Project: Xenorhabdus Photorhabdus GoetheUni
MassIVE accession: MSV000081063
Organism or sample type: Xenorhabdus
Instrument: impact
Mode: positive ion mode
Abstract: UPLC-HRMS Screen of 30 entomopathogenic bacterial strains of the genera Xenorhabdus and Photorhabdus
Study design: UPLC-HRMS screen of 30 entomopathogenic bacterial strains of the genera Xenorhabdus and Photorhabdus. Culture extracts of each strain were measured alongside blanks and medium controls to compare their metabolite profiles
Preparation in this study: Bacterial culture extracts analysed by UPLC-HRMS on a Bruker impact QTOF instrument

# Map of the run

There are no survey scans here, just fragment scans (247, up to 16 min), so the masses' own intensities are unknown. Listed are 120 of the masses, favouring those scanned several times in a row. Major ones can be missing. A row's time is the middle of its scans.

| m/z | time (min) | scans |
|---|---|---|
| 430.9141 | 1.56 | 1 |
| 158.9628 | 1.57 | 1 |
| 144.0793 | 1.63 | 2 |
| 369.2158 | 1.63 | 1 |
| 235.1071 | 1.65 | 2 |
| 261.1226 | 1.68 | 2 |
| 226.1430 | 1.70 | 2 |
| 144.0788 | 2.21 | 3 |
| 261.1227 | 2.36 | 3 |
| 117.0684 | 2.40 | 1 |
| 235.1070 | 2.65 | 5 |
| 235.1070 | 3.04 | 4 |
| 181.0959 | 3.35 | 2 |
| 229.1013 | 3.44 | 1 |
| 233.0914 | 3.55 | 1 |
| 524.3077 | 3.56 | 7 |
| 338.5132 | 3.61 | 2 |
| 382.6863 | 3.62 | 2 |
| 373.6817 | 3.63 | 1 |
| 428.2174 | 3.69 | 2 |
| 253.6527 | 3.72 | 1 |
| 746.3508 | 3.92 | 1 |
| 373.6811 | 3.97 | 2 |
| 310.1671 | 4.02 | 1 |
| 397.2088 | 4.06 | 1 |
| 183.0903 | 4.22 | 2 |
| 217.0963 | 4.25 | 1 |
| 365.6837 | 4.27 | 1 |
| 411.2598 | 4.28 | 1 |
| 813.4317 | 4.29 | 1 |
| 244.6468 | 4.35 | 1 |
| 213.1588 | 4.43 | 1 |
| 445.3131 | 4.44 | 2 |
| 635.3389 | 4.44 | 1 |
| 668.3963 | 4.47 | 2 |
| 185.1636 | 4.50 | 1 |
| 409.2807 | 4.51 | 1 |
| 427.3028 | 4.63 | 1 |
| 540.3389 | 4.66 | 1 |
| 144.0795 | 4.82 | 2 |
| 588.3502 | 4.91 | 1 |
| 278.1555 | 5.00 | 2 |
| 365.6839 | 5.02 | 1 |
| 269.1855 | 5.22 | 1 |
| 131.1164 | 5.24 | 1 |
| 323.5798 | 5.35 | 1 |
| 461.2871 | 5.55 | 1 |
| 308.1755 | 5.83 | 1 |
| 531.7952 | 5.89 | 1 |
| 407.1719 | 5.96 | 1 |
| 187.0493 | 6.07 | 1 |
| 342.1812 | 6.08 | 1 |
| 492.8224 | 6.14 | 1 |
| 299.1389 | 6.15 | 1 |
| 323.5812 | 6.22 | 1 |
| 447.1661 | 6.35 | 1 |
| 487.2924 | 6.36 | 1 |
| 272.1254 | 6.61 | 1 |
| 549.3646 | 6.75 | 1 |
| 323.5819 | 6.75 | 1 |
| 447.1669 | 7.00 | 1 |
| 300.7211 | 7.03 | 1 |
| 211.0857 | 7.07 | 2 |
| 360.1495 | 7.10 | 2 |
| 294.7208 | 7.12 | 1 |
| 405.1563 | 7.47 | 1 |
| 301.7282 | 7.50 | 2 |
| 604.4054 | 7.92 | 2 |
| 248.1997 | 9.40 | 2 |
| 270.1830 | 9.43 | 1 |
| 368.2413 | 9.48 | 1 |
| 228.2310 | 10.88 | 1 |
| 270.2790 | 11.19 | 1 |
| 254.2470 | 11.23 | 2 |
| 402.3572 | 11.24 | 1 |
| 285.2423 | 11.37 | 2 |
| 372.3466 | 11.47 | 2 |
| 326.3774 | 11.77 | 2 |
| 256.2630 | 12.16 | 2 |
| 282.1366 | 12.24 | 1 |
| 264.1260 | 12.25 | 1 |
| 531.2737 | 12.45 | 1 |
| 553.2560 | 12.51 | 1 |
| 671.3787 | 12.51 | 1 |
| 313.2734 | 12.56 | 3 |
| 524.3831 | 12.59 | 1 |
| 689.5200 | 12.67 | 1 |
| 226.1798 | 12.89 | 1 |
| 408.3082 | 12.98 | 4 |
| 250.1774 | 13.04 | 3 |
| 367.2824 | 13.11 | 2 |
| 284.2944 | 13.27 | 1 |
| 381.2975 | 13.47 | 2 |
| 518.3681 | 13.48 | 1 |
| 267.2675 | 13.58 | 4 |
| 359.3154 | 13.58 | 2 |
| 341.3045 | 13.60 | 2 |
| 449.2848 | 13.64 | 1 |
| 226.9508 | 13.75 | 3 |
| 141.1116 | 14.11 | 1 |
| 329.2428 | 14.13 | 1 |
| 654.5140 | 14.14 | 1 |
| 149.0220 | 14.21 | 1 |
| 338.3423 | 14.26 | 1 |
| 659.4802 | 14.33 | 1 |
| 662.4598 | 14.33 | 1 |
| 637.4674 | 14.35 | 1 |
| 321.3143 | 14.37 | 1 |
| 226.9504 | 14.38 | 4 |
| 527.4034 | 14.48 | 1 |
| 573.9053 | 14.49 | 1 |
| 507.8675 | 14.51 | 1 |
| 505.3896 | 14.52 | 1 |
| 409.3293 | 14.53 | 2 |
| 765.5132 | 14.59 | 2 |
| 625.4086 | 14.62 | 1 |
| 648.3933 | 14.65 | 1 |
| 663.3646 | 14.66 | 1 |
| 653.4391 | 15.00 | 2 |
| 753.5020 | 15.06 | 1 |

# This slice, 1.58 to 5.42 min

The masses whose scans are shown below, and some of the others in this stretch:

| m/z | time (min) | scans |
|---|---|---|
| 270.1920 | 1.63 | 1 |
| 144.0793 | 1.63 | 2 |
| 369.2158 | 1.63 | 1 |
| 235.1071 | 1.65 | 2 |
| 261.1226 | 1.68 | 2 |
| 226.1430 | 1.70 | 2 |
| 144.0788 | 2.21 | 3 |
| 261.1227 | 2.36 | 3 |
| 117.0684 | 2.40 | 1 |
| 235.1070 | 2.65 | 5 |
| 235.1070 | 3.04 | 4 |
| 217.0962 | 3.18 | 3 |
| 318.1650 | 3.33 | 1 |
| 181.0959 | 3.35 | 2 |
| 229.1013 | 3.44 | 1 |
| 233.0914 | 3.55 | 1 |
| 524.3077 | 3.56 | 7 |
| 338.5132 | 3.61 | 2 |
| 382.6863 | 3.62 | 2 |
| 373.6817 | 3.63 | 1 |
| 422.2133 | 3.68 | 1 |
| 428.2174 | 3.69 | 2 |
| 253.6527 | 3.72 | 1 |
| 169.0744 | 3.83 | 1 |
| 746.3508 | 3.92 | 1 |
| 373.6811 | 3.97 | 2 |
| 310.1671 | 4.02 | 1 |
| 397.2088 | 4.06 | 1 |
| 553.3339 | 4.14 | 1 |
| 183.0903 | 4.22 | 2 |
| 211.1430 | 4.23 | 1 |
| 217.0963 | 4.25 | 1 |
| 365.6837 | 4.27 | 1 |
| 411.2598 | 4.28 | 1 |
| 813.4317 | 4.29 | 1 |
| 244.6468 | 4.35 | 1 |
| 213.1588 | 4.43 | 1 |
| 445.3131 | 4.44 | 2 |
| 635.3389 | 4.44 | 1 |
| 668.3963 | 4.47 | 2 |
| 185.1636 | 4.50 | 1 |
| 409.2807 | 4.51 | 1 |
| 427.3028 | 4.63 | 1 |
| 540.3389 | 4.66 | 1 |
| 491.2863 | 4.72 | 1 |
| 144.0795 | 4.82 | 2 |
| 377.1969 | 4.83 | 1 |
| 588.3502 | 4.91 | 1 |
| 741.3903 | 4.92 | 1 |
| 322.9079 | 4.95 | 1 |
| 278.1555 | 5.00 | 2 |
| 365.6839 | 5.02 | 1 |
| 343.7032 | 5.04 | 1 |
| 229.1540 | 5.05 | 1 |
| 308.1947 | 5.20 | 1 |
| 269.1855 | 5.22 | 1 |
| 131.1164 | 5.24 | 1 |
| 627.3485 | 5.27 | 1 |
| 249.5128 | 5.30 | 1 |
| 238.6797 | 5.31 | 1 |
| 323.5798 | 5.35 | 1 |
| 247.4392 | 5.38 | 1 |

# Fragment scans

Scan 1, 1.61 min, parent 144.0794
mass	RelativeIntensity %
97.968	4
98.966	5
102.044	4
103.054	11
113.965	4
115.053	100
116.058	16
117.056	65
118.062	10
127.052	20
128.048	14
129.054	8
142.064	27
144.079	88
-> Composition C10H10N+; not identified further. Confidence 1.00. Class: Indoles and derivatives.
Annotated peaks:
m/z 103.054 C8H7+
m/z 115.053 C9H7+
m/z 127.052 C10H7+
m/z 128.048 C9H6N+
m/z 144.079 C10H10N+ (precursor)

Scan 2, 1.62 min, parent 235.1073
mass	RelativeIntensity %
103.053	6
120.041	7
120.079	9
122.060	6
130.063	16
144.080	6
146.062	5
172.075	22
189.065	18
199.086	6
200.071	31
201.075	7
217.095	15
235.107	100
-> Ion C12H15N2O3+, likely [M+H]+ of C12H14N2O3; structure open. Confidence 0.94.
Annotated peaks:
m/z 103.053 C8H7+
m/z 120.079 C8H10N+
m/z 122.060 C7H8NO+
m/z 130.063 C9H8N+
m/z 144.080 C10H10N+
m/z 172.075 C11H10NO+
m/z 189.065 C10H9N2O2+
m/z 199.086 C12H11N2O+
m/z 200.071 C12H10NO2+
m/z 217.095 C12H13N2O2+
m/z 235.107 C12H15N2O3+ (precursor)

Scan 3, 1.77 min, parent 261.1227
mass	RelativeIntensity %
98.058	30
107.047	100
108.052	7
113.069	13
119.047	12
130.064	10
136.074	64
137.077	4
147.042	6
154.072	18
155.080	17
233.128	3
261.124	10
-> C14H16N2O3, seen as [M+H]+. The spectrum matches cyclo(tyrosyl-prolyl), O=C1C(Cc2ccc(O)cc2)N=C(O)C2CCCN12 (MSI level 2). Class: Organic acids and derivatives / Carboxylic acids and derivatives.
Annotated peaks:
m/z 98.058 C5H8NO+
m/z 107.047 C7H7O+ hydroxybenzyl
m/z 113.069 C5H9N2O+
m/z 119.047 C8H7O+
m/z 136.074 C8H10NO+ tyrosine immonium
m/z 147.042 C9H7O2+
m/z 155.080 C7H11N2O2+ (piece *C1N=C(O)C2CCCN2C1=O)
m/z 233.128 C13H17N2O2+

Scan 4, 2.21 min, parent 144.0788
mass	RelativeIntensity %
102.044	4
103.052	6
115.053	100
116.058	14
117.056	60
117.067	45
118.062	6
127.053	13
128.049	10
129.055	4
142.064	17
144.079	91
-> Composition C10H10N+; not identified further. Confidence 0.92.
Annotated peaks:
m/z 103.052 C8H7+
m/z 115.053 C9H7+
m/z 117.067 C9H9+
m/z 127.053 C10H7+
m/z 128.049 C9H6N+
m/z 144.079 C10H10N+ (precursor)

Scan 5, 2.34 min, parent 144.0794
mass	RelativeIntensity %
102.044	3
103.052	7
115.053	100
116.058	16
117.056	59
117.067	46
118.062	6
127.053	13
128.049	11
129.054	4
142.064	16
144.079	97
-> Composition C10H10N+; not identified further. Confidence 0.98. Class: Indoles and derivatives.
Annotated peaks:
m/z 103.052 C8H7+
m/z 115.053 C9H7+
m/z 117.067 C9H9+
m/z 127.053 C10H7+
m/z 128.049 C9H6N+
m/z 144.079 C10H10N+ (precursor)

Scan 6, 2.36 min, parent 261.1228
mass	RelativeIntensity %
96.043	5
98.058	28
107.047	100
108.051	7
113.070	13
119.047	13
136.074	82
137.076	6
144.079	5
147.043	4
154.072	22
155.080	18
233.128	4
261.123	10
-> Putatively cyclo(tyrosyl-prolyl) (C14H16N2O3, [M+H]+): O=C1C(Cc2ccc(O)cc2)N=C(O)C2CCCN12 A positional isomer or stereoisomer could give the same spectrum. Belongs to Organic acids and derivatives > Carboxylic acids and derivatives.
Annotated peaks:
m/z 96.043 C5H6NO+
m/z 98.058 C5H8NO+
m/z 107.047 C7H7O+ hydroxybenzyl
m/z 113.070 C5H9N2O+
m/z 119.047 C8H7O+
m/z 136.074 C8H10NO+ tyrosine immonium
m/z 147.043 C9H7O2+
m/z 155.080 C7H11N2O2+ (piece *C1N=C(O)C2CCCN2C1=O)
m/z 233.128 C13H17N2O2+
m/z 261.123 C14H17N2O3+ (precursor)

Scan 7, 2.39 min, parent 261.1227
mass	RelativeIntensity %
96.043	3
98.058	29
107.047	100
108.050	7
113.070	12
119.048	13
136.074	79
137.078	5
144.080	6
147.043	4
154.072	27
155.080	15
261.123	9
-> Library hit: cyclo(tyrosyl-prolyl); C14H16N2O3; [M+H]+; C1(O)=NC(Cc2ccc(O)cc2)C(=O)N2CCCC12. Compound class: Organic acids and derivatives / Carboxylic acids and derivatives.
Annotated peaks:
m/z 98.058 C5H8NO+
m/z 107.047 C7H7O+ hydroxybenzyl
m/z 113.070 C5H9N2O+
m/z 119.048 C8H7O+
m/z 136.074 C8H10NO+ tyrosine immonium
m/z 147.043 C9H7O2+
m/z 155.080 C7H11N2O2+ (piece *C1N=C(O)C2CCCN2C1=O)
m/z 261.123 C14H17N2O3+ (precursor)

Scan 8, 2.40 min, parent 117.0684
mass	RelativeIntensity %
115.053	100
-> Ion formula probably C9H9+. May be an in-source fragment.

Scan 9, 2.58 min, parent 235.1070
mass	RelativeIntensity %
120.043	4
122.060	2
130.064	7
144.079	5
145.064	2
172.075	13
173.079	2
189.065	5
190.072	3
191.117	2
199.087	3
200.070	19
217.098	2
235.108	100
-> Ion C12H15N2O3+, likely [M+H]+ of C12H14N2O3; structure open. Confidence 0.93.
Annotated peaks:
m/z 120.043 C7H6NO+
m/z 122.060 C7H8NO+
m/z 130.064 C9H8N+
m/z 144.079 C10H10N+
m/z 145.064 C10H9O+
m/z 172.075 C11H10NO+
m/z 189.065 C10H9N2O2+
m/z 191.117 C11H15N2O+
m/z 199.087 C12H11N2O+
m/z 200.070 C12H10NO2+
m/z 235.108 C12H15N2O3+ (precursor)

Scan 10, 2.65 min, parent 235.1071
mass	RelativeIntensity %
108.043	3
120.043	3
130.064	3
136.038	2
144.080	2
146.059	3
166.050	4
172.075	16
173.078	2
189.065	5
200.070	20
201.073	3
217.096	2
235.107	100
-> Ion C12H15N2O3+, likely [M+H]+ of C12H14N2O3; structure open. Confidence 0.96.
Annotated peaks:
m/z 108.043 C6H6NO+
m/z 120.043 C7H6NO+
m/z 130.064 C9H8N+
m/z 136.038 C7H6NO2+
m/z 144.080 C10H10N+
m/z 146.059 C9H8NO+
m/z 166.050 C8H8NO3+
m/z 172.075 C11H10NO+
m/z 189.065 C10H9N2O2+
m/z 200.070 C12H10NO2+
m/z 217.096 C12H13N2O2+
m/z 235.107 C12H15N2O3+ (precursor)

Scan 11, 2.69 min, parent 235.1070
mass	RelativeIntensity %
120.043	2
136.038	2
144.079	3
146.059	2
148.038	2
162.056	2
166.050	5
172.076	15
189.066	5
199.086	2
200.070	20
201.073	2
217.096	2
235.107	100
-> Ion C12H15N2O3+, likely [M+H]+ of C12H14N2O3; structure open. Confidence 0.97.
Annotated peaks:
m/z 120.043 C7H6NO+
m/z 136.038 C7H6NO2+
m/z 144.079 C10H10N+
m/z 146.059 C9H8NO+
m/z 148.038 C8H6NO2+
m/z 166.050 C8H8NO3+
m/z 172.076 C11H10NO+
m/z 189.066 C10H9N2O2+
m/z 199.086 C12H11N2O+
m/z 200.070 C12H10NO2+
m/z 217.096 C12H13N2O2+
m/z 235.107 C12H15N2O3+ (precursor)

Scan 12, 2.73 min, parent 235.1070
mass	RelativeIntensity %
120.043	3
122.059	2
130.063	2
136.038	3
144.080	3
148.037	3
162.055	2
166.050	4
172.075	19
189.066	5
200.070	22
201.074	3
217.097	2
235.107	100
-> Ion C12H15N2O3+, likely [M+H]+ of C12H14N2O3; structure open. Confidence 0.97.
Annotated peaks:
m/z 120.043 C7H6NO+
m/z 122.059 C7H8NO+
m/z 130.063 C9H8N+
m/z 136.038 C7H6NO2+
m/z 144.080 C10H10N+
m/z 148.037 C8H6NO2+
m/z 162.055 C9H8NO2+
m/z 166.050 C8H8NO3+
m/z 172.075 C11H10NO+
m/z 189.066 C10H9N2O2+
m/z 200.070 C12H10NO2+
m/z 217.097 C12H13N2O2+
m/z 235.107 C12H15N2O3+ (precursor)

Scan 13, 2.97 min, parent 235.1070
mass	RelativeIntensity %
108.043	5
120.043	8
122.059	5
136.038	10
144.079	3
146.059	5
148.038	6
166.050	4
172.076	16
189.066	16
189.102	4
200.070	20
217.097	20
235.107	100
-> Ion C12H15N2O3+, likely [M+H]+ of C12H14N2O3; structure open. Confidence 0.94.
Annotated peaks:
m/z 108.043 C6H6NO+
m/z 120.043 C7H6NO+
m/z 122.059 C7H8NO+
m/z 136.038 C7H6NO2+
m/z 144.079 C10H10N+
m/z 146.059 C9H8NO+
m/z 148.038 C8H6NO2+
m/z 166.050 C8H8NO3+
m/z 172.076 C11H10NO+
m/z 189.066 C10H9N2O2+
m/z 189.102 C11H13N2O+
m/z 200.070 C12H10NO2+
m/z 217.097 C12H13N2O2+
m/z 235.107 C12H15N2O3+ (precursor)

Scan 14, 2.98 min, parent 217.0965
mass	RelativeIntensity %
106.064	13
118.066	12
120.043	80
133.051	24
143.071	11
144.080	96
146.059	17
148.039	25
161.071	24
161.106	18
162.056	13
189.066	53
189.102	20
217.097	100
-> Ion formula probably C12H13N2O2+. Confidence 0.84.
Annotated peaks:
m/z 106.064 C7H8N+
m/z 120.043 C7H6NO+
m/z 144.080 C10H10N+
m/z 146.059 C9H8NO+
m/z 148.039 C8H6NO2+
m/z 161.071 C9H9N2O+
m/z 161.106 C10H13N2+
m/z 189.066 C10H9N2O2+
m/z 189.102 C11H13N2O+
m/z 217.097 C12H13N2O2+ (precursor)

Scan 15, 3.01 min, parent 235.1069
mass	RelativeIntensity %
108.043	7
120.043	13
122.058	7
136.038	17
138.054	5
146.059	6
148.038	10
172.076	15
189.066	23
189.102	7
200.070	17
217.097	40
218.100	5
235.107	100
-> Ion C12H15N2O3+, likely [M+H]+ of C12H14N2O3; structure open. Confidence 0.99.
Chance of each structure for C12H14N2O3 [M+H]+:
Kleboxymycin, O=C1c2cccc(O)c2NC(O)C2CCCN12: 0.33
O=C1c2cc(O)ccc2NC(O)C2CCCN12 (in silico): 0.04
none of these: 0.63
Annotated peaks:
m/z 108.043 C6H6NO+
m/z 120.043 C7H6NO+
m/z 122.058 C7H8NO+
m/z 136.038 C7H6NO2+
m/z 138.054 C7H8NO2+
m/z 146.059 C9H8NO+
m/z 148.038 C8H6NO2+
m/z 172.076 C11H10NO+
m/z 189.066 C10H9N2O2+
m/z 189.102 C11H13N2O+
m/z 200.070 C12H10NO2+
m/z 217.097 C12H13N2O2+
m/z 235.107 C12H15N2O3+ (precursor)

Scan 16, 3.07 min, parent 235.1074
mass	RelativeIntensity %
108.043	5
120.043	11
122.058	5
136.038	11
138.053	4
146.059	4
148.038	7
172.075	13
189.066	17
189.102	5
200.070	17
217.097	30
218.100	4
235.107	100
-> Ion C12H15N2O3+, likely [M+H]+ of C12H14N2O3; structure open. Confidence 0.99.
Chance of each structure for C12H14N2O3 [M+H]+:
Kleboxymycin, O=C1c2cccc(O)c2NC(O)C2CCCN12: 0.33
O=C1c2cc(O)ccc2NC(O)C2CCCN12 (in silico): 0.04
none of these: 0.63
Annotated peaks:
m/z 108.043 C6H6NO+
m/z 120.043 C7H6NO+
m/z 122.058 C7H8NO+
m/z 136.038 C7H6NO2+
m/z 138.053 C7H8NO2+
m/z 146.059 C9H8NO+
m/z 148.038 C8H6NO2+
m/z 172.075 C11H10NO+
m/z 189.066 C10H9N2O2+
m/z 189.102 C11H13N2O+
m/z 200.070 C12H10NO2+
m/z 217.097 C12H13N2O2+
m/z 235.107 C12H15N2O3+ (precursor)

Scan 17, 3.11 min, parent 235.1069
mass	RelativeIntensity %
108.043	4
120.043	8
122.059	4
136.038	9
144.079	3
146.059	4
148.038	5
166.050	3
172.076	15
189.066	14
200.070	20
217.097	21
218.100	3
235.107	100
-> Ion C12H15N2O3+, likely [M+H]+ of C12H14N2O3; structure open. Confidence 0.99.
Chance of each structure for C12H14N2O3 [M+H]+:
Kleboxymycin, O=C1c2cccc(O)c2NC(O)C2CCCN12: 0.33
O=C1c2cc(O)ccc2NC(O)C2CCCN12 (in silico): 0.04
none of these: 0.63
Annotated peaks:
m/z 108.043 C6H6NO+
m/z 120.043 C7H6NO+
m/z 122.059 C7H8NO+
m/z 136.038 C7H6NO2+
m/z 144.079 C10H10N+
m/z 146.059 C9H8NO+
m/z 148.038 C8H6NO2+
m/z 166.050 C8H8NO3+
m/z 172.076 C11H10NO+
m/z 189.066 C10H9N2O2+
m/z 200.070 C12H10NO2+
m/z 217.097 C12H13N2O2+
m/z 235.107 C12H15N2O3+ (precursor)

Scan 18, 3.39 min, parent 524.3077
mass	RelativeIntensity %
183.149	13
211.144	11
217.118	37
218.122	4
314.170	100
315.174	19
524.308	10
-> Ion C25H42N5O7+, likely [M+H]+ of C25H41N5O7; structure open. Confidence 0.98. Class: Polypeptides.
Chance of each structure for C25H41N5O7 [M+H]+:
CCC(C)C(NC(=O)C1CCCN1)C(=O)N1CCCC1C(=O)N1CCCC1C(=O)NC(C(=O)O)C(C)O (in silico): 0.16
CC(C)CC(NC(=O)C1CCCN1)C(=O)N1CCCC1C(=O)N1CCCC1C(=O)NC(C(=O)O)C(C)O (in silico): 0.08
none of these: 0.76
Annotated peaks:
m/z 183.149 C10H19N2O+
m/z 524.308 C25H42N5O7+ (precursor)

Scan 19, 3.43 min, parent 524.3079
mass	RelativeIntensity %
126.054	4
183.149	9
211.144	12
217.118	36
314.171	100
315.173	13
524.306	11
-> Ion C25H42N5O7+, likely [M+H]+ of C25H41N5O7; structure open. Confidence 0.99. Class: Polypeptides.
Chance of each structure for C25H41N5O7 [M+H]+:
CCC(C)C(NC(=O)C1CCCN1)C(=O)N1CCCC1C(=O)N1CCCC1C(=O)NC(C(=O)O)C(C)O (in silico): 0.16
CC(C)CC(NC(=O)C1CCCN1)C(=O)N1CCCC1C(=O)N1CCCC1C(=O)NC(C(=O)O)C(C)O (in silico): 0.08
none of these: 0.76
Annotated peaks:
m/z 183.149 C10H19N2O+
m/z 524.306 C25H42N5O7+ (precursor)

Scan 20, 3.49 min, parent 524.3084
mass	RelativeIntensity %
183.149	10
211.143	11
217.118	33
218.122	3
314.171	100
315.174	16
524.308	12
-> Ion C25H42N5O7+, likely [M+H]+ of C25H41N5O7; structure open. Confidence 0.98. Class: Polypeptides.
Chance of each structure for C25H41N5O7 [M+H]+:
CCC(C)C(NC(=O)C1CCCN1)C(=O)N1CCCC1C(=O)N1CCCC1C(=O)NC(C(=O)O)C(C)O (in silico): 0.16
CC(C)CC(NC(=O)C1CCCN1)C(=O)N1CCCC1C(=O)N1CCCC1C(=O)NC(C(=O)O)C(C)O (in silico): 0.08
none of these: 0.76
Annotated peaks:
m/z 183.149 C10H19N2O+
m/z 211.143 C11H19N2O2+
m/z 524.308 C25H42N5O7+ (precursor)

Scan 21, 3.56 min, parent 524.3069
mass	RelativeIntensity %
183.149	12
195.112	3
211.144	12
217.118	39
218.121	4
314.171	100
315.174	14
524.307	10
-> Ion C25H42N5O7+, likely [M+H]+ of C25H41N5O7; structure open. Confidence 0.99. Class: Polypeptides.
Chance of each structure for C25H41N5O7 [M+H]+:
CCC(C)C(NC(=O)C1CCCN1)C(=O)N1CCCC1C(=O)N1CCCC1C(=O)NC(C(=O)O)C(C)O (in silico): 0.16
CC(C)CC(NC(=O)C1CCCN1)C(=O)N1CCCC1C(=O)N1CCCC1C(=O)NC(C(=O)O)C(C)O (in silico): 0.08
none of these: 0.76
Annotated peaks:
m/z 183.149 C10H19N2O+
m/z 524.307 C25H42N5O7+ (precursor)

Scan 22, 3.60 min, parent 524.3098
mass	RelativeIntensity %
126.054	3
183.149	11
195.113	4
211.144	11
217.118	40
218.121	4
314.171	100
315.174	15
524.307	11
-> Ion C25H42N5O7+, likely [M+H]+ of C25H41N5O7; structure open. Confidence 0.99. Class: Polypeptides.
Chance of each structure for C25H41N5O7 [M+H]+:
CCC(C)C(NC(=O)C1CCCN1)C(=O)N1CCCC1C(=O)N1CCCC1C(=O)NC(C(=O)O)C(C)O (in silico): 0.16
CC(C)CC(NC(=O)C1CCCN1)C(=O)N1CCCC1C(=O)N1CCCC1C(=O)NC(C(=O)O)C(C)O (in silico): 0.08
none of these: 0.76
Annotated peaks:
m/z 183.149 C10H19N2O+
m/z 524.307 C25H42N5O7+ (precursor)

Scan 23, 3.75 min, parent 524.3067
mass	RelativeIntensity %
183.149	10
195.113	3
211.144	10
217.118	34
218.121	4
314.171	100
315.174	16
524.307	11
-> Ion C25H42N5O7+, likely [M+H]+ of C25H41N5O7; structure open. Confidence 0.99. Class: Polypeptides.
Chance of each structure for C25H41N5O7 [M+H]+:
CCC(C)C(NC(=O)C1CCCN1)C(=O)N1CCCC1C(=O)N1CCCC1C(=O)NC(C(=O)O)C(C)O (in silico): 0.16
CC(C)CC(NC(=O)C1CCCN1)C(=O)N1CCCC1C(=O)N1CCCC1C(=O)NC(C(=O)O)C(C)O (in silico): 0.08
none of these: 0.76
Annotated peaks:
m/z 183.149 C10H19N2O+
m/z 524.307 C25H42N5O7+ (precursor)

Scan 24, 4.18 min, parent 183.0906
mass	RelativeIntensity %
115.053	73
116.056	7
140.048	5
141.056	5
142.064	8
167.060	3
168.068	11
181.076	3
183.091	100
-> Putatively Harman (C12H10N2, [M+H]+): Cc1nccc2c1[nH]c1ccccc12. Compound class: Alkaloids and derivatives / Harmala alkaloids.
Annotated peaks:
m/z 115.053 C9H7+
m/z 140.048 C10H6N+
m/z 142.064 C10H8N+
m/z 167.060 C11H7N2+
m/z 183.091 C12H11N2+ (precursor)

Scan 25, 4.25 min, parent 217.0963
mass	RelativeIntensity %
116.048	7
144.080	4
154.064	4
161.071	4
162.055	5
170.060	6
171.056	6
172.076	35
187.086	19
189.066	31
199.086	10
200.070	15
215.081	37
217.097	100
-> Ion C12H13N2O2+, likely [M+H]+ of C12H12N2O2; structure open. Confidence 0.98.
Annotated peaks:
m/z 116.048 C8H6N+
m/z 144.080 C10H10N+
m/z 154.064 C11H8N+
m/z 161.071 C9H9N2O+
m/z 162.055 C9H8NO2+
m/z 170.060 C11H8NO+
m/z 172.076 C11H10NO+
m/z 187.086 C11H11N2O+
m/z 189.066 C10H9N2O2+
m/z 199.086 C12H11N2O+
m/z 200.070 C12H10NO2+
m/z 217.097 C12H13N2O2+ (precursor)

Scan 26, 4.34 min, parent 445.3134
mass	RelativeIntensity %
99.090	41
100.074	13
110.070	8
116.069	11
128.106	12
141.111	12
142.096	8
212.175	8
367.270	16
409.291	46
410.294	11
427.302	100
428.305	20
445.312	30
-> Composition C20H41N6O5+; not identified further. Another ion of the same compound would help confirm this. Confidence 0.94.
Annotated peaks:
m/z 99.090 C5H11N2+
m/z 100.074 C5H10NO+
m/z 110.070 C5H8N3+
m/z 116.069 C5H10NO2+
m/z 128.106 C7H14NO+
m/z 141.111 C6H13N4+
m/z 142.096 C6H12N3O+
m/z 367.270 C19H35N4O3+
m/z 409.291 C20H37N6O3+
m/z 427.302 C20H39N6O4+
m/z 445.312 C20H41N6O5+ (precursor)

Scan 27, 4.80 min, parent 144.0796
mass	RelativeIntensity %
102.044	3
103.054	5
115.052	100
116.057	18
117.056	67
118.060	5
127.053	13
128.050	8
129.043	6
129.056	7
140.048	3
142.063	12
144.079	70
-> Composition C10H10N+; not identified further. Confidence 1.00. Class: Indoles and derivatives.
Annotated peaks:
m/z 103.054 C8H7+
m/z 115.052 C9H7+
m/z 127.053 C10H7+
m/z 128.050 C9H6N+
m/z 144.079 C10H10N+ (precursor)

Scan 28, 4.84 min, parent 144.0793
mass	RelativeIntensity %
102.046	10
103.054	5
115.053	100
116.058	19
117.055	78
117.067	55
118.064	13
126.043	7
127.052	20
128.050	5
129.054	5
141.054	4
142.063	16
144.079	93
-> Composition C10H10N+; not identified further. Confidence 0.98. Class: Indoles and derivatives.
Annotated peaks:
m/z 103.054 C8H7+
m/z 115.053 C9H7+
m/z 117.067 C9H9+
m/z 118.064 C8H8N+
m/z 127.052 C10H7+
m/z 144.079 C10H10N+ (precursor)

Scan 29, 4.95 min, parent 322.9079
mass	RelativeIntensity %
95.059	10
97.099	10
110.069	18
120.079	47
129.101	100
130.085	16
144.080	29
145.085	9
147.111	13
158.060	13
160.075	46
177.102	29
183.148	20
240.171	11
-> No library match. Formula: undetermined. Fragments with one fitting formula: 97.099 C7H13+.

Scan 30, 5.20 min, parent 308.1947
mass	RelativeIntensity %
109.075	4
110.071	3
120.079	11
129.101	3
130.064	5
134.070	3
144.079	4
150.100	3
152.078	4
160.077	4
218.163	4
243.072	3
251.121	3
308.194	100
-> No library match. Ranked ion formulas (unconfirmed): C16H26N3O3+, score 0.27. Fragments with one fitting formula: 109.075 C6H9N2+.

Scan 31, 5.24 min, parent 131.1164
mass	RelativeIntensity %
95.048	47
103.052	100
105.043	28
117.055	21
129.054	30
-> Ion formula probably C6H15N2O+. Much of the strong signal is not assigned to this ion.

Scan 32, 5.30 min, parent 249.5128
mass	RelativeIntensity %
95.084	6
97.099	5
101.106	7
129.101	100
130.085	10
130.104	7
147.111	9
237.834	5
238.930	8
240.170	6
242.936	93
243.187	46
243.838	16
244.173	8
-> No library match. Formula: undetermined.

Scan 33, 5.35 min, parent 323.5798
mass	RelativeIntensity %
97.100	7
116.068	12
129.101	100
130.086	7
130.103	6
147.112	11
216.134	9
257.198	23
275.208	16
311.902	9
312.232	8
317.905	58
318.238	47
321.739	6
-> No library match. Formula: undetermined. Fragments with one fitting formula: 116.068 C5H10NO2+, 97.100 C7H13+.

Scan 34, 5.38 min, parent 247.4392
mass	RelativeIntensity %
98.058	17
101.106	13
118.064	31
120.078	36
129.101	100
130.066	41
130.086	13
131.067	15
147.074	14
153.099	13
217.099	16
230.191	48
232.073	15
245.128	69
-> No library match. Formula: undetermined.

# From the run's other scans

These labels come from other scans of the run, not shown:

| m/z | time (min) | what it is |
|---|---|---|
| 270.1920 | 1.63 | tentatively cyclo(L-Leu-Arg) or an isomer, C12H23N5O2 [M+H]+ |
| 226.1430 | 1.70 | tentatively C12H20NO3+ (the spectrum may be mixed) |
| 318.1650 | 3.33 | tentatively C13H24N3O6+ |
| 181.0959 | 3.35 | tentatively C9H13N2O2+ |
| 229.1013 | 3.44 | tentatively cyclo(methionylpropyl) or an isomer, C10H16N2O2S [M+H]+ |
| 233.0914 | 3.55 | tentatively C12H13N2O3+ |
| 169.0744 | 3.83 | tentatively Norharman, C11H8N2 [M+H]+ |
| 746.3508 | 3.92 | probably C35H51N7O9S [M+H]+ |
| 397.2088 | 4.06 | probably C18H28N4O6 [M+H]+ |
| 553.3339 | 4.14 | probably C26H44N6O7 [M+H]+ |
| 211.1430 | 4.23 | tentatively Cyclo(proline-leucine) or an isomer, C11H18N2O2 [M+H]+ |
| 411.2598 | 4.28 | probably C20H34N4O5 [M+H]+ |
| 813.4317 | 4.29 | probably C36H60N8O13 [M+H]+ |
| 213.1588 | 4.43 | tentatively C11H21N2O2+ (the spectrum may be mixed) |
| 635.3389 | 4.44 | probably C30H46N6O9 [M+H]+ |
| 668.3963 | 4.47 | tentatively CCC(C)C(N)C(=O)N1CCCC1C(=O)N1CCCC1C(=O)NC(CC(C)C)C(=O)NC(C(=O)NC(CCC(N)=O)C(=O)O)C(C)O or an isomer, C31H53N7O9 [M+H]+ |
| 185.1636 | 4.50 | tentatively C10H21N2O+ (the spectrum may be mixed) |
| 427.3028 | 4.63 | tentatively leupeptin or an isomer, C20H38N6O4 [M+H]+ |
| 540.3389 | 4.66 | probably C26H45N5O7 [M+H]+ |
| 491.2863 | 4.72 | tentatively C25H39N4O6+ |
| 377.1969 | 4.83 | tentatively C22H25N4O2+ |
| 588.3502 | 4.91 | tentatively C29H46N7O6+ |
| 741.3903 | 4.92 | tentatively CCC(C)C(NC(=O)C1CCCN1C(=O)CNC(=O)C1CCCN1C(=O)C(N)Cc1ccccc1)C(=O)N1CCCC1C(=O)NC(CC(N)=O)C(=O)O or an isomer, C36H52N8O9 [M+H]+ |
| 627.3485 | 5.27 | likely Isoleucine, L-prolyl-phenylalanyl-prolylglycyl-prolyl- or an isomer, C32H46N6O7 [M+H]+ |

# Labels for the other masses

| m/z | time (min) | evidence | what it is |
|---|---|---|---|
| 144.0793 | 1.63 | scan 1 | C10H10N+ |
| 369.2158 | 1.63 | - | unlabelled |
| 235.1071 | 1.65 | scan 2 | probably C12H14N2O3 [M+H]+ |
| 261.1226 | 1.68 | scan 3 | putatively cyclo(tyrosyl-prolyl), C14H16N2O3 [M+H]+ |
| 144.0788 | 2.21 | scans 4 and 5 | C10H10N+ |
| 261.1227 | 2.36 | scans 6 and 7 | putatively cyclo(tyrosyl-prolyl), C14H16N2O3 [M+H]+ |
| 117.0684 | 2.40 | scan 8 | tentatively C9H9+ |
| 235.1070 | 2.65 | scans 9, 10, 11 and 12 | probably C12H14N2O3 [M+H]+ |
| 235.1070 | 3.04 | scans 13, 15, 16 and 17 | probably C12H14N2O3 [M+H]+ |
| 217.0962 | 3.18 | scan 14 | tentatively C12H13N2O2+ |
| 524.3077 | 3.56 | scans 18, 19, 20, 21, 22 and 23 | probably C25H41N5O7 [M+H]+ |
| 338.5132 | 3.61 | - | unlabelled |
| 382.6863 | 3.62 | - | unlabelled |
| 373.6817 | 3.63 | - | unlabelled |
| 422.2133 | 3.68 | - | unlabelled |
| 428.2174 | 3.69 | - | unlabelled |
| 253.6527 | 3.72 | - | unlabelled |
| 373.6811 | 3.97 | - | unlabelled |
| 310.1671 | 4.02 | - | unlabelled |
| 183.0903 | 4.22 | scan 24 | putatively Harman, C12H10N2 [M+H]+ |
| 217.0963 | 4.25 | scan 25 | probably C12H12N2O2 [M+H]+ |
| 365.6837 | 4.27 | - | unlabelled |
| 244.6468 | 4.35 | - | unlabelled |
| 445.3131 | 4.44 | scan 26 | probably C20H41N6O5+ |
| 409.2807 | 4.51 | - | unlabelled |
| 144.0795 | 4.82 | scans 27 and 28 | C10H10N+ |
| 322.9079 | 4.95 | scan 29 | unlabelled |
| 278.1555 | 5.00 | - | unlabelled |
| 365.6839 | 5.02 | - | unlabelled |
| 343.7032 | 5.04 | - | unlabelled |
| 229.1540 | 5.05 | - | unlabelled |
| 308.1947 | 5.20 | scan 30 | unlabelled |
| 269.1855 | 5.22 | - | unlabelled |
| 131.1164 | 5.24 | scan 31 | tentatively C6H15N2O+ (the spectrum may be mixed) |
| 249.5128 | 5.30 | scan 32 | unlabelled |
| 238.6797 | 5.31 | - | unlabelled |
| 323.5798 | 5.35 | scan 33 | unlabelled |
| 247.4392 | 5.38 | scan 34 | unlabelled |